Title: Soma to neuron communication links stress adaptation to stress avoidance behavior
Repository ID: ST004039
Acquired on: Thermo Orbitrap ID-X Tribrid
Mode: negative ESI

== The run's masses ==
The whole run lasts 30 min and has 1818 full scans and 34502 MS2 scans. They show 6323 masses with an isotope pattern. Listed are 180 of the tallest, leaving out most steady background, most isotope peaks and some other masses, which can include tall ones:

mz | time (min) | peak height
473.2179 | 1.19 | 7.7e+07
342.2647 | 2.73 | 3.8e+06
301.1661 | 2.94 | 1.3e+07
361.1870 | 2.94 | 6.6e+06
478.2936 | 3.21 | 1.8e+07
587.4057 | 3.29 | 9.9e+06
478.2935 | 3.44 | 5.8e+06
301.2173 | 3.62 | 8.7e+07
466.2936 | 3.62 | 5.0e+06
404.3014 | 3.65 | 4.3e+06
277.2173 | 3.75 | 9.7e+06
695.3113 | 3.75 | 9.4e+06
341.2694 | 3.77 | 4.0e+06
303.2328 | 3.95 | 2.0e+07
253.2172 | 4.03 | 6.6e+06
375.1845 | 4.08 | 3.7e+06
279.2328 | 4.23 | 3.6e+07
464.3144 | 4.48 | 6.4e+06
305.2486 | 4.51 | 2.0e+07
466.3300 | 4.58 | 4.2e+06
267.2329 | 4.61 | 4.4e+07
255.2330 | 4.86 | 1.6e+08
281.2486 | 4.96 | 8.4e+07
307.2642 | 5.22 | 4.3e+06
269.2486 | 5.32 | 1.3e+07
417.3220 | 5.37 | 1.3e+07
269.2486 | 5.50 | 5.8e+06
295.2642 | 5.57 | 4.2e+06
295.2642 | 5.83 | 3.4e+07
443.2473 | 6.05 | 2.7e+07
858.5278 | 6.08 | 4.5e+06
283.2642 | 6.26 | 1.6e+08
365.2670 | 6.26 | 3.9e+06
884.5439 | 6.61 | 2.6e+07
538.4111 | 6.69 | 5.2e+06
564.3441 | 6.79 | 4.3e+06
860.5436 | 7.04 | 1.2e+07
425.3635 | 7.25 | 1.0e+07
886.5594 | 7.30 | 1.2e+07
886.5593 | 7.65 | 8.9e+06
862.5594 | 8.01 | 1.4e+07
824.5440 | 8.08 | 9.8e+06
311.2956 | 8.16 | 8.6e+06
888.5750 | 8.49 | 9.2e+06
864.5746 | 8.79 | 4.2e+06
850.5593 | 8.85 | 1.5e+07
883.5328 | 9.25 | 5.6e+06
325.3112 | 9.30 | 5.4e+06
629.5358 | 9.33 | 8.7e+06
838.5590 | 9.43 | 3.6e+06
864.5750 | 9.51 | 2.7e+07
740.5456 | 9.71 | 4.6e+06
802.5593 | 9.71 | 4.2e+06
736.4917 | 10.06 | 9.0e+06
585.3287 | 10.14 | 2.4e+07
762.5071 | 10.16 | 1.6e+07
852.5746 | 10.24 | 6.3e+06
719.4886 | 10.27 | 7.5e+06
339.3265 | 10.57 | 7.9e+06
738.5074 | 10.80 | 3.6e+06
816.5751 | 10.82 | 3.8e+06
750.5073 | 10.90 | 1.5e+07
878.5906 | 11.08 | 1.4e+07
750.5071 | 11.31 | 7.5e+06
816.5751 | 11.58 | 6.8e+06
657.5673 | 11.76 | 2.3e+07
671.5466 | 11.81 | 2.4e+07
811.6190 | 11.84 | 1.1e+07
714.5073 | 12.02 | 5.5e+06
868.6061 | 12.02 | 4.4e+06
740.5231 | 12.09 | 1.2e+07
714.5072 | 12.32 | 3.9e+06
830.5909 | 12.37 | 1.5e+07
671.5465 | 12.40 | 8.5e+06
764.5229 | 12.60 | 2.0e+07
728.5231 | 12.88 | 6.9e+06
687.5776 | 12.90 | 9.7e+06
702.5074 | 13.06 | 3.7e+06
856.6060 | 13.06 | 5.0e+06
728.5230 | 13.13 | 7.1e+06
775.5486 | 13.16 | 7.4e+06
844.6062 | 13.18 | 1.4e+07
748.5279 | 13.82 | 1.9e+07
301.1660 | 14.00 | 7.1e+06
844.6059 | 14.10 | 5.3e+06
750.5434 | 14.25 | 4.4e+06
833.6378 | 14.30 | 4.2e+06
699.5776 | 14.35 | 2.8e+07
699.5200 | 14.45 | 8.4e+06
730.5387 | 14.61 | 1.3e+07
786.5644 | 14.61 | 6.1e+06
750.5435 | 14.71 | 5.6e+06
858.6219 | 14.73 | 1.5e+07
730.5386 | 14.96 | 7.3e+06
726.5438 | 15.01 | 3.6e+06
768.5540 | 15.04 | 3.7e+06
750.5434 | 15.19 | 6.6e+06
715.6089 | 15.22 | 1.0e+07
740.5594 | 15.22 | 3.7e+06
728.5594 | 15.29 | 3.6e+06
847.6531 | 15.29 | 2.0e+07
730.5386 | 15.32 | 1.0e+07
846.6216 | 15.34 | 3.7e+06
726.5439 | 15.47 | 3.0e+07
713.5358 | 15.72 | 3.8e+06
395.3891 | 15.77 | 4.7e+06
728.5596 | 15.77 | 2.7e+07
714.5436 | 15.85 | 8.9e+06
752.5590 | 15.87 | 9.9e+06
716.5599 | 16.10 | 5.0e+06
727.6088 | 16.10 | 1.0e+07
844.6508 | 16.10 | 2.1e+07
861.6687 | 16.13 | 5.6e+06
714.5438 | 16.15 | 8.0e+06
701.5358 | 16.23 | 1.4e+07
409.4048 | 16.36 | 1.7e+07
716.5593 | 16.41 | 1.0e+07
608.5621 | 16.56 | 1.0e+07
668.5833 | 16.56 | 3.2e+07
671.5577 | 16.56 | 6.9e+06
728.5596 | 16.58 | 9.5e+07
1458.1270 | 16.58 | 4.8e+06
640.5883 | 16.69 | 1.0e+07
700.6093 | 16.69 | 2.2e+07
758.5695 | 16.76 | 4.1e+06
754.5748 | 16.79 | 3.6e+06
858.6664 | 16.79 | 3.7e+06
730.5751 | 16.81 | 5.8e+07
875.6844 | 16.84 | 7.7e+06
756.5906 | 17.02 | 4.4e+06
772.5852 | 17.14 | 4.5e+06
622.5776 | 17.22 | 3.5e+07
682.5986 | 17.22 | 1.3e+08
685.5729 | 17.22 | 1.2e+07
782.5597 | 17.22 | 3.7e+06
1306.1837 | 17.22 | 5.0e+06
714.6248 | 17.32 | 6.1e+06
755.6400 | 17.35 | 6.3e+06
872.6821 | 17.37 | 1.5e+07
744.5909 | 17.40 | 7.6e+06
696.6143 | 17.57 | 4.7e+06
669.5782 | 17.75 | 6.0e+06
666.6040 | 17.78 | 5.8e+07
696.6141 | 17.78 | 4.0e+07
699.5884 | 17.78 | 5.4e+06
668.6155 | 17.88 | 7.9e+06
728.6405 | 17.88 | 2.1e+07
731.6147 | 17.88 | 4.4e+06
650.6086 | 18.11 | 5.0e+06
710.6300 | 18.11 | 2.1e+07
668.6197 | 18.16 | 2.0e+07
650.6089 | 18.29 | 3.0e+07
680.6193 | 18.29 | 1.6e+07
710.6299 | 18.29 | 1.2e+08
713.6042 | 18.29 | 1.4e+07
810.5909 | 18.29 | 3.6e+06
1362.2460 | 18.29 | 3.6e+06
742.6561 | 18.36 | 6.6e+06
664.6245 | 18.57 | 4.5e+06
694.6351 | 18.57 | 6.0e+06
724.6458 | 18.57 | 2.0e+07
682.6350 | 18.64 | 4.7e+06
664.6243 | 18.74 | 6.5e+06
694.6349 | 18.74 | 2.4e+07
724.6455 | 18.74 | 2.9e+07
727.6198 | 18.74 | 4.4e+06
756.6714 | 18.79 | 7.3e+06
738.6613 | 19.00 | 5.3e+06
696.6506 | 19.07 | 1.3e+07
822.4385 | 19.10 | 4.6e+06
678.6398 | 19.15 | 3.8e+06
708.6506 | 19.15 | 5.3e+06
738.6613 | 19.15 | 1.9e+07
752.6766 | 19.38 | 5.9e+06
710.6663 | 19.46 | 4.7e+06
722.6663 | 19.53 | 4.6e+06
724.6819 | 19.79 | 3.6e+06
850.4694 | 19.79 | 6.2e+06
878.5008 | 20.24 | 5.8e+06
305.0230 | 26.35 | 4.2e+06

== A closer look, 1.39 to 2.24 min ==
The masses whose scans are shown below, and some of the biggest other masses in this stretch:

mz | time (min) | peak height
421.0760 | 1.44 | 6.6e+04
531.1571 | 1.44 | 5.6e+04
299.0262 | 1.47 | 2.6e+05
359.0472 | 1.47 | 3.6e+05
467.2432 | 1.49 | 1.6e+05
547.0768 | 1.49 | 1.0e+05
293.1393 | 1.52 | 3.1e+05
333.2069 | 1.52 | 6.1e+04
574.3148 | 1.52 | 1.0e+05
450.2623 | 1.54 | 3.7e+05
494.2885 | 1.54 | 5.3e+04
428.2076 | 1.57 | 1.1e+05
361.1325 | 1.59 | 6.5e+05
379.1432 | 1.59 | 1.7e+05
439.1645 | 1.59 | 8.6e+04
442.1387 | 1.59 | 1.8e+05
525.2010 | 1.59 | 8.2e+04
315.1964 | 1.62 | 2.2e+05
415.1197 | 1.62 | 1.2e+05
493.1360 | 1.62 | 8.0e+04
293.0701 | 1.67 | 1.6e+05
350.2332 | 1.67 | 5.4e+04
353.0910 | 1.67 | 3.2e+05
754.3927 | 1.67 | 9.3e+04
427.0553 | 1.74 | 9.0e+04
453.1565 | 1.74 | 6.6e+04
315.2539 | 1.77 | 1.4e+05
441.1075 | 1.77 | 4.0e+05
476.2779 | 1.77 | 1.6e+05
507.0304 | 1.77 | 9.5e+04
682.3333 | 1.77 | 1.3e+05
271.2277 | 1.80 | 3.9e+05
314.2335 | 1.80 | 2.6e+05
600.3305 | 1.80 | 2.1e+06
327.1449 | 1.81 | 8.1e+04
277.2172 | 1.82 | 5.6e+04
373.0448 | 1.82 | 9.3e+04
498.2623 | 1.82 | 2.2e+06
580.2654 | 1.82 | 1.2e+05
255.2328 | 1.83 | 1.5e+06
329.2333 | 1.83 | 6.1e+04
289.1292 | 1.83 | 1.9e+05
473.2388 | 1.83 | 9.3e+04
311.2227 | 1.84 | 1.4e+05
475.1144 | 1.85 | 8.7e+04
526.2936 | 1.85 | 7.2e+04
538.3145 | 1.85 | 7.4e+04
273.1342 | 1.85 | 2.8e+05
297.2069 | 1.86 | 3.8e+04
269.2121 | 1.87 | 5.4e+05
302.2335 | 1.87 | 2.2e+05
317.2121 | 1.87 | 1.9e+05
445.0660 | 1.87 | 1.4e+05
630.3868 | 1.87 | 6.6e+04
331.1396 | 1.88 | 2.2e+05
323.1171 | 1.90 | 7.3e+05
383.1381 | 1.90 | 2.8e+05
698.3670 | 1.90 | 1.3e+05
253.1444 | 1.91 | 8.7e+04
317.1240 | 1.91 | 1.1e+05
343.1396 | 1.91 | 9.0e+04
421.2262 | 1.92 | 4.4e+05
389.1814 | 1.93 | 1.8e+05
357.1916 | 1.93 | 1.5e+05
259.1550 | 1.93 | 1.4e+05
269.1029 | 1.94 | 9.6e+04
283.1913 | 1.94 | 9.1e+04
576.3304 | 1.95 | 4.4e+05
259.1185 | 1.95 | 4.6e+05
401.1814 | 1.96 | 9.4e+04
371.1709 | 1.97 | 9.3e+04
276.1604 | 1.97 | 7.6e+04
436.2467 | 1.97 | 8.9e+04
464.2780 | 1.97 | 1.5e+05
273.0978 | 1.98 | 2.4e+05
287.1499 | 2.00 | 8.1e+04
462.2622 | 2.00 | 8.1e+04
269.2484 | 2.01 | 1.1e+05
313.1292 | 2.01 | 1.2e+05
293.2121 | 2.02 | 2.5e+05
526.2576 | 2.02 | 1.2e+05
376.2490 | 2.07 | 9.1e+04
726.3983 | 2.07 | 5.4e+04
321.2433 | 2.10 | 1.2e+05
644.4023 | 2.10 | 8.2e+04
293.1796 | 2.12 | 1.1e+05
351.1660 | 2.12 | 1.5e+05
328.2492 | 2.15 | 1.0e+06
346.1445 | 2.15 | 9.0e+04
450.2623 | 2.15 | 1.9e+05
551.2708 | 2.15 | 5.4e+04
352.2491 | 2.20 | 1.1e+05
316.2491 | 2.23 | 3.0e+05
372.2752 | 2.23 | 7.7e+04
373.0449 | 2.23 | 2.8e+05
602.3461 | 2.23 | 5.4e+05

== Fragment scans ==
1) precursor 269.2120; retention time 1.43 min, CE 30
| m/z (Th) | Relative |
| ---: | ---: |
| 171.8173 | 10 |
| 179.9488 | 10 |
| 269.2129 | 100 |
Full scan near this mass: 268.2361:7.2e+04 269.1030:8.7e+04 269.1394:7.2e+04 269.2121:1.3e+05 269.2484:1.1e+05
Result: Ion formula probably C16H29O3-. A better scan would help confirm this. The spectrum may be mixed.

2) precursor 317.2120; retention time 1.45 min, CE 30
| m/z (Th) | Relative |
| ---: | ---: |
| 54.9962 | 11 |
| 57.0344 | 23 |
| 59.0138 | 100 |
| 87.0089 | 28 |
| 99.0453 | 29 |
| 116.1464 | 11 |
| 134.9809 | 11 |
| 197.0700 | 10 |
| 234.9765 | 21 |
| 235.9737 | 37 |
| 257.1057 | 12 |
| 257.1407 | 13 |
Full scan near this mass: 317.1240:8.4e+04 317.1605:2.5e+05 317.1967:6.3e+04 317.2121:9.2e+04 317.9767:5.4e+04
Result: Ion formula probably C20H29O3-. Another ion of the same compound would help confirm this. (p = 0.88) The spectrum may be mixed.
Annotated peaks:
57.0344 C3H5O-
59.0138 C2H3O2-
87.0089 C3H3O3-
99.0453 C5H7O2-

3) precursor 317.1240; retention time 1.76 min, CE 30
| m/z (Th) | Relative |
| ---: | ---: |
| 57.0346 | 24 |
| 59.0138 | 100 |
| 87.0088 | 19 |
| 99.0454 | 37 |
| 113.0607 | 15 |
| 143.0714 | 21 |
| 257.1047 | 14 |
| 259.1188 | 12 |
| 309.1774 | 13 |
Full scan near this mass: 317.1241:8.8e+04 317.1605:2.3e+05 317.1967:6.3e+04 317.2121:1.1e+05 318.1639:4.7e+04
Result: Ion formula probably C14H21O8-. (p = 0.57) The spectrum may be mixed.
Annotated peaks:
57.0346 C3H5O-
59.0138 C2H3O2-
87.0088 C3H3O3-
99.0454 C5H7O2-
113.0607 C6H9O2-
143.0714 C7H11O3- loss of C7H10O5
259.1188 C12H19O6- loss of C2H2O2

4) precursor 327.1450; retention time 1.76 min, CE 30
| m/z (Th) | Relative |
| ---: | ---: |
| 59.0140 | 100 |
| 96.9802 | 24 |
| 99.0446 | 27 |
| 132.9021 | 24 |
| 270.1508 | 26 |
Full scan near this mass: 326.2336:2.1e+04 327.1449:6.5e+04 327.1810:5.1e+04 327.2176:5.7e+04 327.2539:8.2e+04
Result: Ion formula probably C16H23O7-. (p = 0.64) The spectrum may be mixed.
Annotated peaks:
59.0140 C2H3O2-
99.0446 C5H7O2-

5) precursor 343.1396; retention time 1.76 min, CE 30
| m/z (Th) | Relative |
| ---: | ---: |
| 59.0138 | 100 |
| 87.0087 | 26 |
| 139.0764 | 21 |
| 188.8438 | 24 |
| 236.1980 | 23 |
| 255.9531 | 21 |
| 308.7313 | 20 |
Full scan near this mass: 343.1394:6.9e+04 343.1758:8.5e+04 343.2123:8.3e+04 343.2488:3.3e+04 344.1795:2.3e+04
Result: The ion is C16H23O8-. A better scan would help confirm this. (p = 0.96) The spectrum may be mixed.
Annotated peaks:
59.0138 C2H3O2-
87.0087 C3H3O3-
139.0764 C8H11O2-

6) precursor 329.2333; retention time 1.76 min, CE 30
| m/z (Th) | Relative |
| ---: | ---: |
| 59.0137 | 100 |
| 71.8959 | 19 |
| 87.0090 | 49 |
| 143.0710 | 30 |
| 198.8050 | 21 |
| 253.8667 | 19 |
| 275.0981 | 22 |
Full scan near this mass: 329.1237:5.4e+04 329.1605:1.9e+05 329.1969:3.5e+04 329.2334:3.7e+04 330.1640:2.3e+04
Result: Ion formula probably C18H33O5-. (p = 0.57) The spectrum may be mixed.
Annotated peaks:
59.0137 C2H3O2-
87.0090 C3H3O3-
143.0710 C7H11O3- loss of C11H22O2

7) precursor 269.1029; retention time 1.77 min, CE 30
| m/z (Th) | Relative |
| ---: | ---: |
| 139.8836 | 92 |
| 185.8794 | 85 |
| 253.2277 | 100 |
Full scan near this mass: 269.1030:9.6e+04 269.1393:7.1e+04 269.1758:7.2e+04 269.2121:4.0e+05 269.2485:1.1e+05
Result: Ion formula probably C13H17O6-. A better scan would help confirm this. The spectrum may be mixed.

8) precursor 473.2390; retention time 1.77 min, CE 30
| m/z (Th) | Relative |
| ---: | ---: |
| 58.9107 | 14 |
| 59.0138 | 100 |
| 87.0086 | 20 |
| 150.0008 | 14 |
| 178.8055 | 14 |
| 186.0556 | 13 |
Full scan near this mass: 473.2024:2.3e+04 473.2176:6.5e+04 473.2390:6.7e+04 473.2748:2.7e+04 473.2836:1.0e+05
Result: Ion formula probably C23H37O10-. Another ion of the same compound would help confirm this. (p = 0.69) The spectrum may be mixed.
Annotated peaks:
59.0138 C2H3O2-
87.0086 C3H3O3-

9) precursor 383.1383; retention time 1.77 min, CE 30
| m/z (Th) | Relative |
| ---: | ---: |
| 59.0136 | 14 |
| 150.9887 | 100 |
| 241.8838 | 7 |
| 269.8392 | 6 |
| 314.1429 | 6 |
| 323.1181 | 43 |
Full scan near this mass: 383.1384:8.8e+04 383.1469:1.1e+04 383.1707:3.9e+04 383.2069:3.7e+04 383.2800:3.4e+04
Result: Losses from the precursor: C2H4O2 to 323.1181. Ranked ion formulas (unconfirmed): C15H29O7P2-, score 0.26. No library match. The spectrum may be mixed.

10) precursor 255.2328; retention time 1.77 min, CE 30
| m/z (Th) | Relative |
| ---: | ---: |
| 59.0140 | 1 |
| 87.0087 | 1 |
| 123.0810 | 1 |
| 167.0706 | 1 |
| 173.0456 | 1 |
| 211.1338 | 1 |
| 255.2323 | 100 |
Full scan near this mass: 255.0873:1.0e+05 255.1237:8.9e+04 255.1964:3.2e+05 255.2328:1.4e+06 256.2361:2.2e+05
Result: Likely formula C16H32O2 ([M-H]-, ion C16H31O2-).

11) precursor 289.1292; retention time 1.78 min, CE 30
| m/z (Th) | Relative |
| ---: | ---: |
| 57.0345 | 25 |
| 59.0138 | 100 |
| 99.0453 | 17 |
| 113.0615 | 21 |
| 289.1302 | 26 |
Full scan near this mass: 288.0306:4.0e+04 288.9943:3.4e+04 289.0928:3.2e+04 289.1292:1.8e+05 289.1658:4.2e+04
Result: Ion formula probably C13H21O7-. (p = 0.82).
Annotated peaks:
57.0345 C3H5O-
59.0138 C2H3O2-
99.0453 C5H7O2- loss of C8H14O5
113.0615 C6H9O2- loss of C7H12O5
289.1302 C13H21O7- (precursor)

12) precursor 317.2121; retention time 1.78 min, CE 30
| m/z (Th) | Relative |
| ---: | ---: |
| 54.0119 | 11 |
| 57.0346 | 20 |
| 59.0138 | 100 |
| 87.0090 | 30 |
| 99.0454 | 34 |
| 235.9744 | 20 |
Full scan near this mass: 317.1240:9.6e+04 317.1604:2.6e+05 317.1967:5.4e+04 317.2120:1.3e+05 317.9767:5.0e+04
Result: Ion formula probably C20H29O3-. (p = 0.85) The spectrum may be mixed.
Annotated peaks:
57.0346 C3H5O-
59.0138 C2H3O2-
87.0090 C3H3O3-
99.0454 C5H7O2-

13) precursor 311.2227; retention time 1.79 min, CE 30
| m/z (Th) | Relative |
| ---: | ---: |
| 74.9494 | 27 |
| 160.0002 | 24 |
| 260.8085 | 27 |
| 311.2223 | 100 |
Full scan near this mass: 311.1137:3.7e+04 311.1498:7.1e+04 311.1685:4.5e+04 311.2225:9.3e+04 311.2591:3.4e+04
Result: Ion formula probably C18H31O4-. A better scan would help confirm this. The spectrum may be mixed.

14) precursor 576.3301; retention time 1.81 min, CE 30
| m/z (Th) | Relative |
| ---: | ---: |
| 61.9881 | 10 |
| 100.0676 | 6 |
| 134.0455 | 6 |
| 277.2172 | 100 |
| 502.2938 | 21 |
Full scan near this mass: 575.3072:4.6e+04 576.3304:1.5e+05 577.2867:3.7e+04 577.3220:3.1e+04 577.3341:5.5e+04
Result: Likely formula C26H48NO7P ([M+CH3COO]-, ion C28H51NO9P-). (p = 0.79). Class: Glycerophospholipids. A better scan would help confirm this.
Annotated peaks:
134.0455 C4H8NO4-
277.2172 C18H29O2-
502.2938 C25H45NO7P- loss of C3H6O2

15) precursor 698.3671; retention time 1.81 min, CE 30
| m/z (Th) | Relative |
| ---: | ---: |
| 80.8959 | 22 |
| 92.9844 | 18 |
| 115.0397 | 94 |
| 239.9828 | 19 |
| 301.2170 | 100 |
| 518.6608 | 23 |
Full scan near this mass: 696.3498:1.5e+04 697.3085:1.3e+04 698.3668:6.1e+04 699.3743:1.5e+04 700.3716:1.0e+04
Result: Ranked ion formulas (unconfirmed): C35H57NO11P-, score 0.42. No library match.

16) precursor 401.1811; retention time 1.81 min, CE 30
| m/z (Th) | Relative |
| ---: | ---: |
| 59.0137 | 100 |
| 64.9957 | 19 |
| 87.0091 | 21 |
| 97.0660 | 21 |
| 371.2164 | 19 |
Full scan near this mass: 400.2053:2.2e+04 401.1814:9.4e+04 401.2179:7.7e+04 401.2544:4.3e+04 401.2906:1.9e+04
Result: The ion is C19H29O9-. A better scan would help confirm this. (p = 0.90) The spectrum may be mixed.
Annotated peaks:
59.0137 C2H3O2-
87.0091 C3H3O3-
97.0660 C6H9O-

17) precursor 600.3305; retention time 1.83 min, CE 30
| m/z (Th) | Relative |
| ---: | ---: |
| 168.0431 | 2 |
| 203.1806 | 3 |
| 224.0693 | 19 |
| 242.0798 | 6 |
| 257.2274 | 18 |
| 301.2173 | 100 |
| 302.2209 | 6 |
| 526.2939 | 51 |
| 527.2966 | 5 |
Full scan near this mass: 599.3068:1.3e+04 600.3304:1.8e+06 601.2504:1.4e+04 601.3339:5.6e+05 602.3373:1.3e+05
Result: The ion is C30H51NO9P-. (p = 0.91).
Annotated peaks:
224.0693 C7H15NO5P-
242.0798 C7H17NO6P-
257.2274 C19H29-
301.2173 C20H29O2-
526.2939 C27H45NO7P- loss of C3H6O2

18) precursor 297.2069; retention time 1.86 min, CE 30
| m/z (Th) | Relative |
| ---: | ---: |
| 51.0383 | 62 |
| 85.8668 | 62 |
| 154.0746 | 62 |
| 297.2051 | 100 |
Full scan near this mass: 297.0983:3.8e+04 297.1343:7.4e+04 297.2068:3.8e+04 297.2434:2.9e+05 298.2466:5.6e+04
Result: Ion formula probably C17H29O4-. A better scan would help confirm this. The spectrum may be mixed.

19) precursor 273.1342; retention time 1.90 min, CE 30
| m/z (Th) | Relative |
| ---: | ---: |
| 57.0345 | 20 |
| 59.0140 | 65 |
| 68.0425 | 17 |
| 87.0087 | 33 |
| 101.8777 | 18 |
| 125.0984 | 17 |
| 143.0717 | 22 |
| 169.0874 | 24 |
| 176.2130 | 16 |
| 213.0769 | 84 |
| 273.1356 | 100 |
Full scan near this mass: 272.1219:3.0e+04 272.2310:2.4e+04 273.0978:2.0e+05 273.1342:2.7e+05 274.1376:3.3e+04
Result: The ion is C13H21O6-. (p = 1.00).
Annotated peaks:
57.0345 C3H5O-
59.0140 C2H3O2-
87.0087 C3H3O3- loss of C10H18O3
143.0717 C7H11O3- loss of C6H10O3
169.0874 C9H13O3- loss of C4H8O3
213.0769 C10H13O5- loss of C3H8O
273.1356 C13H21O6- (precursor)

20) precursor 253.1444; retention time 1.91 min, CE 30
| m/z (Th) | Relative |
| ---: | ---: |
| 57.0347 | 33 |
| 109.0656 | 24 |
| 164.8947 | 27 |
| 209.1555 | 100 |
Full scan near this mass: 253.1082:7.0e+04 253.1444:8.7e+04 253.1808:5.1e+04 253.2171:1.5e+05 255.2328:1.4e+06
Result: Likely formula C14H22O4 ([M-H]-, ion C14H21O4-). (p = 0.98).
Annotated peaks:
57.0347 C3H5O- loss of C11H16O3
109.0656 C7H9O- loss of C7H12O3
209.1555 C13H21O2- loss of CO2
Structure candidates for C14H22O4 [M-H]-, most likely first:
C=C1C(=O)OC(CCCCCCCC)C1C(=O)O: 0.32
4-methyl-2-octyl-5-oxo-2H-furan-3-carboxylic acid, CCCCCCCCC1OC(=O)C(C)=C1C(=O)O: 0.05
something else: 0.63

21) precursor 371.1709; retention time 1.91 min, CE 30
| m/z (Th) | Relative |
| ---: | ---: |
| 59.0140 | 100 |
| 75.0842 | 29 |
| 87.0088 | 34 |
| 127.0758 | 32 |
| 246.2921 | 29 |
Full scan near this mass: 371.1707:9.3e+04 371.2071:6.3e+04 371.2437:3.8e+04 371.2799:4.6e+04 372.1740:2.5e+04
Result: The ion is C18H27O8-. (p = 0.90).
Annotated peaks:
59.0140 C2H3O2-
87.0088 C3H3O3-
127.0758 C7H11O2-

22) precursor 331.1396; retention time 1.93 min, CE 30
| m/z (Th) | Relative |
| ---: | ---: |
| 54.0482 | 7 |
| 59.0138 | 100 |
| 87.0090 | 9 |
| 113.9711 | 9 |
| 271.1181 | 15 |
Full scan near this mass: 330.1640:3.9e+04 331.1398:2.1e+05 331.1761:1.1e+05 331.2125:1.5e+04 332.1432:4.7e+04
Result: The ion is C15H23O8-. (p = 0.99).
Annotated peaks:
59.0138 C2H3O2-
87.0090 C3H3O3-
271.1181 C13H19O6- loss of C2H4O2

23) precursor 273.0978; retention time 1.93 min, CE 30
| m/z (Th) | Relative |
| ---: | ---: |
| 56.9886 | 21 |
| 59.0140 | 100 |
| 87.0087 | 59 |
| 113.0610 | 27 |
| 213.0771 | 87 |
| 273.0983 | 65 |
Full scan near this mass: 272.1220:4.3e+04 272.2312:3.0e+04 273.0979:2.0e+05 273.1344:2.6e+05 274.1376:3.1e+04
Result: The ion is C12H17O7-. (p = 0.99).
Annotated peaks:
59.0140 C2H3O2-
87.0087 C3H3O3- loss of C9H14O4
113.0610 C6H9O2- loss of C6H8O5
213.0771 C10H13O5- loss of C2H4O2
273.0983 C12H17O7- (precursor)

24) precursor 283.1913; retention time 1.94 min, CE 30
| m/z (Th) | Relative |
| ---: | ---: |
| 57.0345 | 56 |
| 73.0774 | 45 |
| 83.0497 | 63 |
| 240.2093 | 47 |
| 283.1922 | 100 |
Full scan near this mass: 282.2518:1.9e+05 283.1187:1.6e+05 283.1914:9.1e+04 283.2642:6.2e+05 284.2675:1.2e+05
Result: The ion is C16H27O4-. (p = 0.90).
Annotated peaks:
57.0345 C3H5O-
83.0497 C5H7O-
283.1922 C16H27O4- (precursor)
Structure candidates for C16H28O4 [M-H]-, most likely first:
Koninginin A, CCCCCCC1OC23OC1CCC2C(O)CCC3O: 0.18
something else: 0.82

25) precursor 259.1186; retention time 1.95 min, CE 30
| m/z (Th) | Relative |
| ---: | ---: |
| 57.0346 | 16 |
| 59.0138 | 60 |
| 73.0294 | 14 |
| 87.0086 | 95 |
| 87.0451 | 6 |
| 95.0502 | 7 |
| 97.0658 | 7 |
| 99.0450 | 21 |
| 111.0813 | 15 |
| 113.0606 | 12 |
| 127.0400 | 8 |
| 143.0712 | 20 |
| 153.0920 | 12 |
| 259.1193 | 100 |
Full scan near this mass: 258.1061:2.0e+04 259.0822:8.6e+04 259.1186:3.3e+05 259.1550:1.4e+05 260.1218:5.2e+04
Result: The ion is C12H19O6-. (p = 1.00).
Annotated peaks:
57.0346 C3H5O-
59.0138 C2H3O2-
73.0294 C3H5O2- loss of C9H14O4
87.0086 C3H3O3- loss of C9H16O3
87.0451 C4H7O2- loss of C8H12O4
95.0502 C6H7O- loss of C6H12O5
97.0658 C6H9O- loss of C6H10O5
99.0450 C5H7O2- loss of C7H12O4
111.0813 C7H11O- loss of C5H8O5
113.0606 C6H9O2- loss of C6H10O4
127.0400 C6H7O3- loss of C6H12O3
143.0712 C7H11O3- loss of C5H8O3
153.0920 C9H13O2- loss of C3H6O4
259.1193 C12H19O6- (precursor)

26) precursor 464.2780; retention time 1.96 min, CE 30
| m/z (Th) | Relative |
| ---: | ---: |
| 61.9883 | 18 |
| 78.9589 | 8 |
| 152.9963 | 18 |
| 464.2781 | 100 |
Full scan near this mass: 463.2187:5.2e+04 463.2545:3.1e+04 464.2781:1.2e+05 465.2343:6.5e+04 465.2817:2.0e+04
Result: The ion is C22H43NO7P-. (p = 0.95).
Annotated peaks:
78.9589 O3P-
152.9963 C3H6O5P-
464.2781 C22H43NO7P- (precursor)

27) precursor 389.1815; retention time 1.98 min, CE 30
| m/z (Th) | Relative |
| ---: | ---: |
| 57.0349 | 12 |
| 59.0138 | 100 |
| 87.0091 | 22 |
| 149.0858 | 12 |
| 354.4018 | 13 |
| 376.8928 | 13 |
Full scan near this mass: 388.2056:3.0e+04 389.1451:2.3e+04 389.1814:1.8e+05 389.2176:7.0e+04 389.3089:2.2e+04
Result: The ion is C18H29O9-. (p = 0.99).
Annotated peaks:
57.0349 C3H5O-
59.0138 C2H3O2-
87.0091 C3H3O3-

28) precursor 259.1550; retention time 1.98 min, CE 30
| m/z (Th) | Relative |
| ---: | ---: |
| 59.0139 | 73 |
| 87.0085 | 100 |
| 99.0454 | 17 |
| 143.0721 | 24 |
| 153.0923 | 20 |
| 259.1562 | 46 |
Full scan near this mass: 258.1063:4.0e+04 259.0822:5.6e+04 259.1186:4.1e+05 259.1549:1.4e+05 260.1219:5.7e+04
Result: The ion is C13H23O5-. (p = 1.00).
Annotated peaks:
59.0139 C2H3O2-
87.0085 C3H3O3- loss of C10H20O2
99.0454 C5H7O2- loss of C8H16O3
143.0721 C7H11O3- loss of C6H12O2
153.0923 C9H13O2- loss of C4H10O3
259.1562 C13H23O5- (precursor)

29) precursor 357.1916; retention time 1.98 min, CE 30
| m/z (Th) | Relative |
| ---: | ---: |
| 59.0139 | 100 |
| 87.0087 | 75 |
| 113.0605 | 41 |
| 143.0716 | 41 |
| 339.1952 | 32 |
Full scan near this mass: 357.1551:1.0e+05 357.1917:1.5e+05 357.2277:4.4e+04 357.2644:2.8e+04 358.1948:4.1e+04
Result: The ion is C18H29O7-. (p = 0.93).
Annotated peaks:
59.0139 C2H3O2-
87.0087 C3H3O3-
113.0605 C6H9O2-
143.0716 C7H11O3-

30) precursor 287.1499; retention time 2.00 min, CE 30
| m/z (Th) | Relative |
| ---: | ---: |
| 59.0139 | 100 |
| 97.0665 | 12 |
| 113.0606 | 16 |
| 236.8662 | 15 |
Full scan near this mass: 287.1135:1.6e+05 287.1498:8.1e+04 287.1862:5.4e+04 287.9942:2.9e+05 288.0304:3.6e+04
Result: The ion is C14H23O6-. (p = 0.92).
Annotated peaks:
59.0139 C2H3O2-
97.0665 C6H9O- loss of C8H14O5
113.0606 C6H9O2- loss of C8H14O4

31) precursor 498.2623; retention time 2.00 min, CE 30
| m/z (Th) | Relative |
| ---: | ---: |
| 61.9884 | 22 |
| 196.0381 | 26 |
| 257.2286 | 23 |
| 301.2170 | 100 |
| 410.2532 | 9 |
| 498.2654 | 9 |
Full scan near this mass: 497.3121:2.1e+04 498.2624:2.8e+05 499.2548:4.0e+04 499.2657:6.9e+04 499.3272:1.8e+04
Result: Level 3: LPE 20:5 | C25H42NO7P | [M-H]-. Double-bond position and branching are not determined.
Annotated peaks:
196.0381 C5H11NO5P-
301.2170 C20H29O2- loss of C5H12NO5P
498.2654 C25H41NO7P- (precursor)

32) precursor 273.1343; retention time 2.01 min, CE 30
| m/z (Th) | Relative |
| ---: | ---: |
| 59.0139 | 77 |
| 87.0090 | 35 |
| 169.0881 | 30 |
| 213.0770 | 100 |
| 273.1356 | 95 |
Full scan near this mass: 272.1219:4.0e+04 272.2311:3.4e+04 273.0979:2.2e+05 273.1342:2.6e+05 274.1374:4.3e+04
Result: The ion is C13H21O6-. (p = 1.00).
Annotated peaks:
59.0139 C2H3O2-
87.0090 C3H3O3- loss of C10H18O3
213.0770 C10H13O5- loss of C3H8O
273.1356 C13H21O6- (precursor)

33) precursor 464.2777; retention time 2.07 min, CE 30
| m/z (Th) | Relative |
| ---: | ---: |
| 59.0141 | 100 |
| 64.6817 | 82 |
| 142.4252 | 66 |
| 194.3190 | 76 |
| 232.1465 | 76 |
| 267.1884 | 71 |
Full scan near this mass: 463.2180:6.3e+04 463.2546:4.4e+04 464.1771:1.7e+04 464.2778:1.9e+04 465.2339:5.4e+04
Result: Likely formula C22H44NO7P ([M-H]-, ion C22H43NO7P-). A better scan would help confirm this. (p = 0.85) The spectrum may be mixed.
Annotated peaks:
59.0141 C2H3O2-
Structure candidates for C22H44NO7P [M-H]-, most likely first:
CCCCCCC=CCCCCCCCCC(=O)NCCOP(=O)(O)OCC(O)CO (in silico): 0.10
C=C(CCCCCC)CCCCCCCCC(=O)C(CN)OP(=O)(O)OCC(O)CO: 0.03
something else: 0.87

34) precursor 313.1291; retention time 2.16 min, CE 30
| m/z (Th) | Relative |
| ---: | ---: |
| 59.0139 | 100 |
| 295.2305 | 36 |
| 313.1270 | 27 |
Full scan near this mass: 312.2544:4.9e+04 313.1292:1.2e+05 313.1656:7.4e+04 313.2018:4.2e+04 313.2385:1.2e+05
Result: Ion formula probably C15H21O7-. A better scan would help confirm this. (p = 0.89) The spectrum may be mixed.
Annotated peaks:
59.0139 C2H3O2-
313.1270 C15H21O7- (precursor)

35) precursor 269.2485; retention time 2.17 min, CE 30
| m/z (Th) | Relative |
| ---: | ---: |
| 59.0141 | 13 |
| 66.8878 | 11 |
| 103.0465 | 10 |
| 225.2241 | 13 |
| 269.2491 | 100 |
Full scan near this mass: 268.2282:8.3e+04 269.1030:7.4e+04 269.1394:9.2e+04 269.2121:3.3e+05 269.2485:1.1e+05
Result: Ion formula probably C17H33O2-. The spectrum may be mixed.

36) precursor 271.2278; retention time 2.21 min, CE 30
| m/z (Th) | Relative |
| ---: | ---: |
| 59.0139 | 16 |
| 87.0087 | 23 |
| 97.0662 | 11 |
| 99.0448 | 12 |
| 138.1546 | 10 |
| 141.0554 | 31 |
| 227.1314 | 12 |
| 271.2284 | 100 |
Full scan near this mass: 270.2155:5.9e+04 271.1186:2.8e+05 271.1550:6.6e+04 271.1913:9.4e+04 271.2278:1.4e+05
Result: Ion formula probably C16H31O3-. A better scan would help confirm this. (p = 0.84) The spectrum may be mixed.
Annotated peaks:
59.0139 C2H3O2-
87.0087 C3H3O3- loss of C13H28
97.0662 C6H9O- loss of C10H22O2
99.0448 C5H7O2- loss of C11H24O
271.2284 C16H31O3- (precursor)

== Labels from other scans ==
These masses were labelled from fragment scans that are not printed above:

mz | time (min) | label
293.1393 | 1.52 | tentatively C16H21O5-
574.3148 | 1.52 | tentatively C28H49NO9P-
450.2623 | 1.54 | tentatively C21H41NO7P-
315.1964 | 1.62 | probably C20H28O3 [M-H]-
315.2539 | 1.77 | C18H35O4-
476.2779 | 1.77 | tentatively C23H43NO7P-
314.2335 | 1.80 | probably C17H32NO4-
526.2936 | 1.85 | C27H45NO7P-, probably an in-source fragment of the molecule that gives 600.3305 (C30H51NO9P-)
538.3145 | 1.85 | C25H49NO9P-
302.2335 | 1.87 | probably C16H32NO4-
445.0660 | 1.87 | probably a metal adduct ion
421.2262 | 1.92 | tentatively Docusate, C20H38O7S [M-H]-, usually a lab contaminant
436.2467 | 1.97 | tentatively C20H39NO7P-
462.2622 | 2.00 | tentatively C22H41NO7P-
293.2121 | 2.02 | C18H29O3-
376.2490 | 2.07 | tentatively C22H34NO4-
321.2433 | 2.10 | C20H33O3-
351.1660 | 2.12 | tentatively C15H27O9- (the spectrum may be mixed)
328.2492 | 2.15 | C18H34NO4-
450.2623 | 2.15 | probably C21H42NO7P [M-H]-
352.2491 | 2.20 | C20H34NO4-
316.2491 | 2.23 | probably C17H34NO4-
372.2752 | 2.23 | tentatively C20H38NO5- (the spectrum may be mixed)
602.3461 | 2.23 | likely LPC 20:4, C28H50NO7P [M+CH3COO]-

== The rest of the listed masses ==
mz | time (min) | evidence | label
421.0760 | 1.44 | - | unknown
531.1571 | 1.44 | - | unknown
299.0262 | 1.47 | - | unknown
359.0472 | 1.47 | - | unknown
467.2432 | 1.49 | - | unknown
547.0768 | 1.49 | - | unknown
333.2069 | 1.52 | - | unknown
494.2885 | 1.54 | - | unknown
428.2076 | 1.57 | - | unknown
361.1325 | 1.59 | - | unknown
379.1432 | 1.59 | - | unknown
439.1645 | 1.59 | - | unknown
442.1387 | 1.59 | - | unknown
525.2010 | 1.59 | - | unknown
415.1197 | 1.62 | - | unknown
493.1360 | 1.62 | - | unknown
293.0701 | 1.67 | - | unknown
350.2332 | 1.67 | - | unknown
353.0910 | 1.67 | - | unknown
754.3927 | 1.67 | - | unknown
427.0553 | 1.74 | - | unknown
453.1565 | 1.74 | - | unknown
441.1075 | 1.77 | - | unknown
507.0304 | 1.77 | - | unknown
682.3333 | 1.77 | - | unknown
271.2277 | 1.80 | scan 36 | tentatively C16H31O3- (the spectrum may be mixed)
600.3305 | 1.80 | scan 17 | C30H51NO9P-
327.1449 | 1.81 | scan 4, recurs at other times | tentatively C16H23O7- (the spectrum may be mixed) (perhaps background, or a peak's tail)
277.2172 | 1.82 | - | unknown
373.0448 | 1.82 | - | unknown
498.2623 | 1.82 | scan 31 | LPE 20:5, C25H42NO7P [M-H]-
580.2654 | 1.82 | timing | probably [M-H+CH3COONa]- of the molecule that gives 498.2623 (LPE 20:5)
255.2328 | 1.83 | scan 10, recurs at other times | probably C16H32O2 [M-H]- (perhaps background, or a peak's tail)
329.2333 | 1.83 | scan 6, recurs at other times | tentatively C18H33O5- (the spectrum may be mixed) (perhaps background, or a peak's tail)
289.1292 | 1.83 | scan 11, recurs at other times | tentatively C13H21O7- (perhaps background, or a peak's tail)
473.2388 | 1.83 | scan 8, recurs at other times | tentatively C23H37O10- (the spectrum may be mixed) (perhaps background, or a peak's tail)
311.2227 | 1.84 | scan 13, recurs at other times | tentatively C18H31O4- (the spectrum may be mixed) (perhaps background, or a peak's tail)
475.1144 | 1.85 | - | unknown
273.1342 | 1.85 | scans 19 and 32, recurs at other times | C13H21O6- (perhaps background, or a peak's tail)
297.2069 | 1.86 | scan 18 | tentatively C17H29O4- (the spectrum may be mixed)
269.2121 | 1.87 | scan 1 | tentatively C16H29O3- (the spectrum may be mixed)
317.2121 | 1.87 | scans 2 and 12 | tentatively C20H29O3- (the spectrum may be mixed)
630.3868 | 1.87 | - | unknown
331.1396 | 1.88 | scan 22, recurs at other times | C15H23O8- (perhaps background, or a peak's tail)
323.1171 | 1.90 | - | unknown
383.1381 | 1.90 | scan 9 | unknown
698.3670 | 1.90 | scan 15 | unknown
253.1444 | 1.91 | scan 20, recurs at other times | probably C14H22O4 [M-H]- (perhaps background, or a peak's tail)
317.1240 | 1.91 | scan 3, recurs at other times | tentatively C14H21O8- (the spectrum may be mixed) (perhaps background, or a peak's tail)
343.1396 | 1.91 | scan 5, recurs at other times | probably C16H23O8- (the spectrum may be mixed) (perhaps background, or a peak's tail)
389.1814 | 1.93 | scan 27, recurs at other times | C18H29O9- (perhaps background, or a peak's tail)
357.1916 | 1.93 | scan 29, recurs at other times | C18H29O7- (perhaps background, or a peak's tail)
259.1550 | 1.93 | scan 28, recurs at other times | C13H23O5- (perhaps background, or a peak's tail)
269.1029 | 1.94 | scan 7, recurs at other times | tentatively C13H17O6- (the spectrum may be mixed) (perhaps background, or a peak's tail)
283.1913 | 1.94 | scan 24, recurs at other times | C16H27O4- (perhaps background, or a peak's tail)
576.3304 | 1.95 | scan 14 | probably C26H48NO7P [M+CH3COO]-
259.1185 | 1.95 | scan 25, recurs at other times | C12H19O6- (perhaps background, or a peak's tail)
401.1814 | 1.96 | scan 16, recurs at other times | probably C19H29O9- (the spectrum may be mixed) (perhaps background, or a peak's tail)
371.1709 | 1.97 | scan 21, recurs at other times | C18H27O8- (perhaps background, or a peak's tail)
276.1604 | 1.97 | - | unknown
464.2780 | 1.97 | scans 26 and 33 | probably C22H44NO7P [M-H]- (the spectrum may be mixed)
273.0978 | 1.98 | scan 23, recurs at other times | C12H17O7- (perhaps background, or a peak's tail)
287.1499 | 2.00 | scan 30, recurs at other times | C14H23O6- (perhaps background, or a peak's tail)
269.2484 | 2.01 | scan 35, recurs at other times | tentatively C17H33O2- (the spectrum may be mixed) (perhaps background, or a peak's tail)
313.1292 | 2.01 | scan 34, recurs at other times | tentatively C15H21O7- (the spectrum may be mixed) (perhaps background, or a peak's tail)
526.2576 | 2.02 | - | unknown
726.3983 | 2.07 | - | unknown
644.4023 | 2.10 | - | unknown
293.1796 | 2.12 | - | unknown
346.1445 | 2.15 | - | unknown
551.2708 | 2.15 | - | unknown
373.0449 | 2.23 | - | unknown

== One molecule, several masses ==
- At 1.82 min, 2 masses probably come from one molecule, LPE 20:5 (C25H42NO7P): 498.2623 [M-H]- and 580.2654 [M-H+CH3COONa]-.